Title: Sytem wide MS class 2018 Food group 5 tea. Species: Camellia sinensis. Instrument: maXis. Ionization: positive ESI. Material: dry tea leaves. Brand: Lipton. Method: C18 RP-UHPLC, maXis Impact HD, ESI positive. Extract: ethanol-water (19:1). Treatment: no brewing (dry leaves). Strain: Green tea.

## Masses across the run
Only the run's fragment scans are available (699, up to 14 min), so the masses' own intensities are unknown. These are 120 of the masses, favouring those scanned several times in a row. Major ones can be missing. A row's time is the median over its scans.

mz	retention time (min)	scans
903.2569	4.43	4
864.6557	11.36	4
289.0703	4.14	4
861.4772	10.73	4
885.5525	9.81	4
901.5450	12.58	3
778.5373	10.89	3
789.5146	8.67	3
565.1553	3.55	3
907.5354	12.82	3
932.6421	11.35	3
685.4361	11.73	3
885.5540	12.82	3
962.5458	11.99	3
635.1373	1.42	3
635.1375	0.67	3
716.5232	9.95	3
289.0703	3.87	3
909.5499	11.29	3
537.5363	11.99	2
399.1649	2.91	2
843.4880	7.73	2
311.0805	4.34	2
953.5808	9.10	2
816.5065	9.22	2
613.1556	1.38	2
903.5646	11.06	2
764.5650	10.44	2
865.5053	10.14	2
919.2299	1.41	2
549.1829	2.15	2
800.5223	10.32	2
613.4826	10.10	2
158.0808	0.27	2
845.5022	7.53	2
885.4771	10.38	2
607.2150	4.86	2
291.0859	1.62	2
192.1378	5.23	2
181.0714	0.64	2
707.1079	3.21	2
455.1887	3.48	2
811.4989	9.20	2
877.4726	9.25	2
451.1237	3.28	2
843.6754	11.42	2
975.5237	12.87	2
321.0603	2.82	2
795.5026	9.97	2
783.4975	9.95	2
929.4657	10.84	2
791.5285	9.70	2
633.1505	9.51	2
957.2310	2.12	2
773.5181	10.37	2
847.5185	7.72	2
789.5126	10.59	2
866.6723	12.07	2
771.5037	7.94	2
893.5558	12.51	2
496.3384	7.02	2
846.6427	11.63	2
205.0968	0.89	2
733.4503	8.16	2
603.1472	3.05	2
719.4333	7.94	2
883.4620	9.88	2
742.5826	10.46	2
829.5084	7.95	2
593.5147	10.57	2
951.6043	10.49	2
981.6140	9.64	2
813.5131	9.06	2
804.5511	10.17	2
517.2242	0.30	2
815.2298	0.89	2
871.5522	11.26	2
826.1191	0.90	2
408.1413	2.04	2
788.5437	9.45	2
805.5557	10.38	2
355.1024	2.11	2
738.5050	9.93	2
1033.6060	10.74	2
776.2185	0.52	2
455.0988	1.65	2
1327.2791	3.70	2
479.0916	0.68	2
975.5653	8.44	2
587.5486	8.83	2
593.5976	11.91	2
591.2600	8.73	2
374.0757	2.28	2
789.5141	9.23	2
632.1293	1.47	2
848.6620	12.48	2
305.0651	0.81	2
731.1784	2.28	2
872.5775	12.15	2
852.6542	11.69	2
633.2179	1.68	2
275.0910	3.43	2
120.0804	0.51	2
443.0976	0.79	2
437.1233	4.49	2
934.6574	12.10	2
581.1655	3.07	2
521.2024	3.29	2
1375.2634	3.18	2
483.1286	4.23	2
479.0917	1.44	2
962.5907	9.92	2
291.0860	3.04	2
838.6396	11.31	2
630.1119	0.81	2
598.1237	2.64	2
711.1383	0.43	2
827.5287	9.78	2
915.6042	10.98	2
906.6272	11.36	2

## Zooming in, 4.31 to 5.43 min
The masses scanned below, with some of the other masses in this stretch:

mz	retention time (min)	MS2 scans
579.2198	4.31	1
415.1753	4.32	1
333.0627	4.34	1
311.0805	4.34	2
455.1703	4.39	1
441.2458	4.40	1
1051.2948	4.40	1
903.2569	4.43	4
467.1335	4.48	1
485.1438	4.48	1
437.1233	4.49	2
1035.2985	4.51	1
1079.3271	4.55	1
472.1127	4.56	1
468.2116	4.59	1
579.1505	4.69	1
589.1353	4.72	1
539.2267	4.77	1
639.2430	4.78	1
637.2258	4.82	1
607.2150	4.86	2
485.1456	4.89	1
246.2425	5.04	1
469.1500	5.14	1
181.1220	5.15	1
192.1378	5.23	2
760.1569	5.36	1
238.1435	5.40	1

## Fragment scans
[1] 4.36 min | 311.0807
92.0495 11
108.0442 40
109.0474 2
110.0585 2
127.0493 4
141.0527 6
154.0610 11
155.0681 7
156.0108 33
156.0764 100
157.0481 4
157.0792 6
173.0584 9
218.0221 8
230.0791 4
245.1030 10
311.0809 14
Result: Likely Sulfadimethoxine, COc1cc(NS(=O)(=O)c2ccc(N)cc2)nc(OC)n1 (C12H14N4O4S, [M+H]+). Estimated probability 0.79.
Peak formulas, by exact mass:
- 92.0495 C6H6N+
- 108.0442 C6H6NO+
- 154.0610 C6H8N3O2+
- 156.0108 C6H6NO2S+
- 156.0764 C6H10N3O2+
- 218.0221 C6H8N3O4S+
- 245.1030 C12H13N4O2+
- 311.0809 C12H15N4O4S+ (precursor)
Structure candidates for C12H14N4O4S [M+H]+, most likely first:
- Sulfadimethoxine, COc1cc(NS(=O)(=O)c2ccc(N)cc2)nc(OC)n1 79%
- sulphamoprine, COc1cc(OC)nc(NS(=O)(=O)c2ccc(N)cc2)n1 9%
- Sulfadoxine, COc1ncnc(NS(=O)(=O)c2ccc(N)cc2)c1OC 5%
- other 7%

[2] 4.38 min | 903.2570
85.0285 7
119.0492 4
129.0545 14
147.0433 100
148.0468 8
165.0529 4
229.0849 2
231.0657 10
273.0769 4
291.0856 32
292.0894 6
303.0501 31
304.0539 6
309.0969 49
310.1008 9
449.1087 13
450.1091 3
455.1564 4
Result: The ion is C42H47O22+. Estimated probability 0.99. Likely class: Flavonoids.
Peak formulas, by exact mass:
- 85.0285 C4H5O2+
- 119.0492 C8H7O+
- 129.0545 C6H9O3+
- 147.0433 C9H7O2+
- 231.0657 C13H11O4+
- 291.0856 C15H15O6+
- 303.0501 C15H11O7+
- 309.0969 C15H17O7+
- 449.1087 C21H21O11+
- 455.1564 C14H31O16+

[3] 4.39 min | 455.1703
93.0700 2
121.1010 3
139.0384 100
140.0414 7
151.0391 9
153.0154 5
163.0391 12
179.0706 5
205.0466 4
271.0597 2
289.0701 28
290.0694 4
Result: Ion formula probably C25H27O8+. Estimated probability 0.76.
Peak formulas, by exact mass:
- 139.0384 C7H7O3+
- 151.0391 C8H7O3+
- 163.0391 C9H7O3+
- 179.0706 C10H11O3+
- 289.0701 C15H13O6+

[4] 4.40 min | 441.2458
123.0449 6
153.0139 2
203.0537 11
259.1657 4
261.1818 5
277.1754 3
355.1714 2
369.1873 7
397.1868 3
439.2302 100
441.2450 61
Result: Likely formula C21H38O8 ([M+Na]+, ion C21H38NaO8+).

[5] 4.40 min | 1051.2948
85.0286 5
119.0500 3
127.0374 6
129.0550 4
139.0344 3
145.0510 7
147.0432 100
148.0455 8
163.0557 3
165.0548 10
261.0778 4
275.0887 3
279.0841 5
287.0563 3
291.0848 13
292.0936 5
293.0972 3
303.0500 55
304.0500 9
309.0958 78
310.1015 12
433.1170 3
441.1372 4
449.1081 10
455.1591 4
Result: Likely formula C47H54O27 ([M+H]+, ion C47H55O27+). Estimated probability 0.97. Likely class: Flavonoids.
Peak formulas, by exact mass:
- 85.0286 C4H5O2+
- 147.0432 C9H7O2+
- 165.0548 C9H9O3+
- 279.0841 C14H15O6+
- 291.0848 C15H15O6+
- 303.0500 C15H11O7+
- 309.0958 C15H17O7+
- 441.1372 C20H25O11+
- 449.1081 C21H21O11+
Structure candidates for C47H54O27 [M+H]+, most likely first:
- Camelliquercetiside A, CC1OC(OCC2OC(Oc3c(-c4ccc(O)c(O)c4)oc4cc(O)cc(O)c4c3=O)C(OC(=O)C=Cc3ccc(O)cc3)C(OC3OCC(O)C(O)C3O)C2O)C(O)C(OC2OC(CO)C(O)C(O)C2O)C1O 11%
- other 89%

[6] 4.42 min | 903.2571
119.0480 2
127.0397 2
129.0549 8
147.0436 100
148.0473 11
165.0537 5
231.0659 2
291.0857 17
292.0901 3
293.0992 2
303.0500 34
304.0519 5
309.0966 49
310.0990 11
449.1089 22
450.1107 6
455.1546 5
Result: The ion is C42H47O22+. Estimated probability 0.99.
Peak formulas, by exact mass:
- 129.0549 C6H9O3+
- 147.0436 C9H7O2+
- 165.0537 C9H9O3+
- 291.0857 C15H15O6+
- 303.0500 C15H11O7+
- 309.0966 C15H17O7+
- 449.1089 C21H21O11+
- 455.1546 C21H27O11+

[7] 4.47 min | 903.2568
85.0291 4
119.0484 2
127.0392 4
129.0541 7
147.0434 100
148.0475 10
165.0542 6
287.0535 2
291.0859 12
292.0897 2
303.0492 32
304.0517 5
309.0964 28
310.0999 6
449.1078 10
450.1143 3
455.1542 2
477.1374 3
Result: The ion is C42H47O22+. Estimated probability 0.99.
Peak formulas, by exact mass:
- 129.0541 C6H9O3+
- 147.0434 C9H7O2+
- 165.0542 C9H9O3+
- 291.0859 C15H15O6+
- 303.0492 C15H11O7+
- 309.0964 C15H17O7+
- 449.1078 C21H21O11+

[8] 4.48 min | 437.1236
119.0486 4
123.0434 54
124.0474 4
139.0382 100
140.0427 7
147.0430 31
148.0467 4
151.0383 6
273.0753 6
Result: Likely formula C24H20O8 ([M+H]+, ion C24H21O8+). Estimated probability 0.99.
Peak formulas, by exact mass:
- 119.0486 C8H7O+
- 123.0434 C7H7O2+
- 139.0382 C7H7O3+
- 147.0430 C9H7O2+
- 151.0383 C8H7O3+
- 273.0753 C15H13O5+
Structure candidates for C24H20O8 [M+H]+, most likely first:
- O=C(C=Cc1ccc(O)cc1)OC1Cc2c(O)cc(O)cc2OC1c1ccc(O)c(O)c1 (in silico) 20%
- other 80%

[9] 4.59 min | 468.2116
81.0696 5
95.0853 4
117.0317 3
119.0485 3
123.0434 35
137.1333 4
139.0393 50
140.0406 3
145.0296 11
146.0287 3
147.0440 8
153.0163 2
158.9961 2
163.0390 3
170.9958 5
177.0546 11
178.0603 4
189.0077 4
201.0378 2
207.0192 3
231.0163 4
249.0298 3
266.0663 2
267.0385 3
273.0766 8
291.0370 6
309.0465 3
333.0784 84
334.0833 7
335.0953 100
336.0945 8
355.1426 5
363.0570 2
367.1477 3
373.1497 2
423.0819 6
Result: Low-mass fragments fit 139.0393 C7H7O3+, 81.0696 C6H9+.

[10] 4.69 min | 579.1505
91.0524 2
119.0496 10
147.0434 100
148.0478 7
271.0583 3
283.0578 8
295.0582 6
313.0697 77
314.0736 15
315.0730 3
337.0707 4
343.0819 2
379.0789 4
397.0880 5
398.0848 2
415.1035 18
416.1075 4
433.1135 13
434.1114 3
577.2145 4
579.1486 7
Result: Likely formula C30H26O12 ([M+H]+, ion C30H27O12+). Estimated probability 0.99. Likely class: Flavonoids.
Peak formulas, by exact mass:
- 119.0496 C8H7O+
- 147.0434 C9H7O2+
- 283.0578 C16H11O5+
- 295.0582 C17H11O5+
- 313.0697 C17H13O6+
- 379.0789 C21H15O7+
- 415.1035 C21H19O9+
- 433.1135 C21H21O10+
- 579.1486 C30H27O12+ (precursor)
Structure candidates for C30H26O12 [M+H]+, most likely first:
- Vitexin 2''-O-p-coumarate, O=C(C=Cc1ccc(O)cc1)OC1C(c2c(O)cc(O)c3c(=O)cc(-c4ccc(O)cc4)oc23)OC(CO)C(O)C1O 32%
- O=C(C=Cc1ccc(O)cc1)OCC1OC(c2c(O)cc(O)c3c(=O)cc(-c4ccc(O)cc4)oc23)C(O)C(O)C1O (in silico) 14%
- other 54%

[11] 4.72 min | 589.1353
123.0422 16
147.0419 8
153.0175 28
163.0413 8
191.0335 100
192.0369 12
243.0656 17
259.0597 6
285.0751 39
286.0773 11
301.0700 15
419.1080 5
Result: Likely formula C31H24O12 ([M+H]+, ion C31H25O12+). Estimated probability 0.96. Likely class: Flavonoids.
Peak formulas, by exact mass:
- 153.0175 C7H5O4+
- 191.0335 C10H7O4+
- 243.0656 C14H11O4+
- 259.0597 C14H11O5+
- 285.0751 C16H13O5+
- 301.0700 C16H13O6+

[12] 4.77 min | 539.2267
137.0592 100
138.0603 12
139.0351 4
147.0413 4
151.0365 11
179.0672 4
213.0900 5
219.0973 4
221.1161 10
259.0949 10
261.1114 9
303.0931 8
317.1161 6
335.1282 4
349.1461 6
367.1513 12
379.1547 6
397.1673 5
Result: Likely formula C30H34O9 ([M+H]+, ion C30H35O9+). Estimated probability 0.94.
Peak formulas, by exact mass:
- 137.0592 C8H9O2+
- 213.0900 C14H13O2+
- 221.1161 C13H17O3+
- 259.0949 C15H15O4+
- 261.1114 C15H17O4+
- 317.1161 C21H17O3+
- 349.1461 C15H25O9+
- 367.1513 C22H23O5+
- 379.1547 C23H23O5+
Structure candidates for C30H34O9 [M+H]+, most likely first:
- COc1cc(CC(CO)c2cc(CC3COC(=O)C3Cc3ccc(O)c(OC)c3)cc(OC)c2O)ccc1O (in silico) 6%
- Spathulatol, COc1cc(C2Oc3c(OC)cc4c(c3C2CO)C(c2ccc(O)c(OC)c2)C(CO)C(CO)C4)ccc1O 5%
- other 89%

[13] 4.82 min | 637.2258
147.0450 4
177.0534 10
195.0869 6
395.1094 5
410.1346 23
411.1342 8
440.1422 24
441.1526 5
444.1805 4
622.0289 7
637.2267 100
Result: Ion formula probably C32H38NaO12+. Estimated probability 0.62.
Peak formulas, by exact mass:
- 177.0534 C10H9O3+
- 440.1422 C22H25NaO8+•
- 637.2267 C32H38NaO12+ (precursor)
Structure candidates for C32H38O12 [M+Na]+, most likely first:
- buddlenol C, COc1cc(C(O)C(CO)Oc2c(OC)cc(C3OCC4C(c5cc(OC)c(O)c(OC)c5)OCC34)cc2OC)ccc1O 18%
- COc1cc(C2OCC3C(c4cc(OC)c(OC(CO)C(O)c5cccc(O)c5OC)c(OC)c4)OCC23)cc(OC)c1O 6%
- COc1ccc(C(O)C(CO)Oc2c(OC)cc(C3OCC4C(c5cc(OC)c(O)c(OC)c5)OCC34)cc2OC)cc1O 3%
- other 73%

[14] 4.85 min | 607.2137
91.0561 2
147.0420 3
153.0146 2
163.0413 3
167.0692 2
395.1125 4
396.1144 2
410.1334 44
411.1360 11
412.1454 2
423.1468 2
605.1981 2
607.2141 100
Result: Likely formula C31H36O11 ([M+Na]+, ion C31H36NaO11+). Estimated probability 0.93.
Peak formulas, by exact mass:
- 147.0420 C7H8NaO2+
- 153.0146 C5H6NaO4+
- 395.1125 C22H19O7+
- 607.2141 C31H36NaO11+ (precursor)
Structure candidates for C31H36O11 [M+Na]+, most likely first:
- buddlenol B, COc1cc(C(O)C(CO)Oc2c(OC)cc(C3Oc4c(OC)cc(C=CCO)cc4C3CO)cc2OC)ccc1O 25%
- Hedyotol C, COc1cc(C(O)C(CO)Oc2c(OC)cc(C3OCC4C(c5ccc(O)c(OC)c5)OCC34)cc2OC)ccc1O 23%
- other 52%

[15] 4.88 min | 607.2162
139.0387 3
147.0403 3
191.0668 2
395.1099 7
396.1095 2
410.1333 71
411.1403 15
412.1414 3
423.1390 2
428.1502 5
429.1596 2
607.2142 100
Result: Likely formula C31H36O11 ([M+Na]+, ion C31H36NaO11+). Estimated probability 0.94. Likely class: Furanoid lignans.
Structure candidates for C31H36O11 [M+Na]+, most likely first:
- buddlenol B, COc1cc(C(O)C(CO)Oc2c(OC)cc(C3Oc4c(OC)cc(C=CCO)cc4C3CO)cc2OC)ccc1O 25%
- Hedyotol C, COc1cc(C(O)C(CO)Oc2c(OC)cc(C3OCC4C(c5ccc(O)c(OC)c5)OCC34)cc2OC)ccc1O 23%
- other 52%

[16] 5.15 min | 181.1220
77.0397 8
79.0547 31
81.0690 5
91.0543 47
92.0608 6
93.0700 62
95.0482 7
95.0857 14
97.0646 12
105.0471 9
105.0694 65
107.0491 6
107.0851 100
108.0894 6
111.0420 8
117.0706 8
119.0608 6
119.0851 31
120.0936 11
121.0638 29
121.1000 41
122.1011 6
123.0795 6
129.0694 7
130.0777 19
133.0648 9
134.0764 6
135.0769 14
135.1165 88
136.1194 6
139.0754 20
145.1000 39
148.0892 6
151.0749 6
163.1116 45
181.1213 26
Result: Likely formula C11H16O2 ([M+H]+, ion C11H17O2+). Estimated probability 0.98.
Peak formulas, by exact mass:
- 79.0547 C6H7+
- 81.0690 C6H9+
- 91.0543 C7H7+
- 93.0700 C7H9+
- 95.0482 C6H7O+
- 95.0857 C7H11+
- 97.0646 C6H9O+
- 105.0694 C8H9+
- 107.0491 C7H7O+
- 107.0851 C8H11+
- 119.0851 C9H11+
- 120.0936 C9H12+•
- 121.0638 C8H9O+
- 121.1000 C9H13+
- 123.0795 C8H11O+
- 129.0694 C10H9+
- 130.0777 C10H10+•
- 133.0648 C9H9O+
- 135.1165 C10H15+
- 139.0754 C8H11O2+
- 145.1000 C11H13+
- 151.0749 C9H11O2+
- 163.1116 C11H15O+
- 181.1213 C11H17O2+ (precursor)
Structure candidates for C11H16O2 [M+H]+, most likely first:
- Dihydroactinidiolide, CC1(C)CCCC2(C)OC(=O)C=C12 14%
- other 86%

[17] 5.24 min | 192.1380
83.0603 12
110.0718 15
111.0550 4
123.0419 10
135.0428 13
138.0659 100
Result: Ion formula probably C12H18NO+. Some main peaks are unassigned, so the spectrum may be mixed.

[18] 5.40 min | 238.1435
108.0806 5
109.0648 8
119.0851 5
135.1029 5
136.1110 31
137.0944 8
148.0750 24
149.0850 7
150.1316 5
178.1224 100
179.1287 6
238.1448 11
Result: Likely formula C13H19NO3 ([M+H]+, ion C13H20NO3+). Estimated probability 0.86.
Peak formulas, by exact mass:
- 108.0806 C7H10N+
- 109.0648 C7H9O+
- 119.0851 C9H11+
- 136.1110 C9H14N+
- 148.0750 C9H10NO+
- 178.1224 C11H16NO+
- 238.1448 C13H20NO3+ (precursor)

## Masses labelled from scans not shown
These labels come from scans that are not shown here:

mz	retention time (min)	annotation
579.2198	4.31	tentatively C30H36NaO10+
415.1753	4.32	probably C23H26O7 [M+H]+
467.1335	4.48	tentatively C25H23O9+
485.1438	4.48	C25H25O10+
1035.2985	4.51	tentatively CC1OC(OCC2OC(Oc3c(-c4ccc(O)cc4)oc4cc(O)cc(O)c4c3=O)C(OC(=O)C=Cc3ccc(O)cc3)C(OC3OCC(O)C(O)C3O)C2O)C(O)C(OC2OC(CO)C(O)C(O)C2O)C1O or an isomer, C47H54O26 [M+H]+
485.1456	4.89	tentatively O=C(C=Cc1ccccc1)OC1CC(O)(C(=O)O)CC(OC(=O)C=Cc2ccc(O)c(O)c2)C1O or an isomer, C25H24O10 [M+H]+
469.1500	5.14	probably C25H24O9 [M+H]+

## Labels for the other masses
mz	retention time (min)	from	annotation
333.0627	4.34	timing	probably [M+Na]+ of the molecule that gives 311.0805 (likely Sulfadimethoxine), often an added standard
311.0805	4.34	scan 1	likely Sulfadimethoxine, C12H14N4O4S [M+H]+, often an added standard
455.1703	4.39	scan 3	tentatively C25H27O8+
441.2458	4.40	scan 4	probably C21H38O8 [M+Na]+
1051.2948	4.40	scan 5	probably C47H54O27 [M+H]+
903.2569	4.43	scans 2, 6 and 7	C42H47O22+
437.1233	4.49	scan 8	probably C24H20O8 [M+H]+
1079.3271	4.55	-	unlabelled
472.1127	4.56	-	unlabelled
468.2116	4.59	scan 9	unlabelled
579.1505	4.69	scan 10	probably C30H26O12 [M+H]+
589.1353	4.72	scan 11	probably C31H24O12 [M+H]+
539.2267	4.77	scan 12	probably C30H34O9 [M+H]+
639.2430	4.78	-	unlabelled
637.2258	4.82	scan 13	tentatively C32H38NaO12+
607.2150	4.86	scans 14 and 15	probably C31H36O11 [M+Na]+
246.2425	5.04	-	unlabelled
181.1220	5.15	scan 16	probably C11H16O2 [M+H]+
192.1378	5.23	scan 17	tentatively C12H18NO+ (the spectrum may be mixed)
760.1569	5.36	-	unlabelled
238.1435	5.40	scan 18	probably C13H19NO3 [M+H]+

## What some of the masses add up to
- At 4.34 min, 2 masses probably come from one molecule, likely Sulfadimethoxine (C12H14N4O4S), often an added standard: 311.0805 [M+H]+ and 333.0627 [M+Na]+.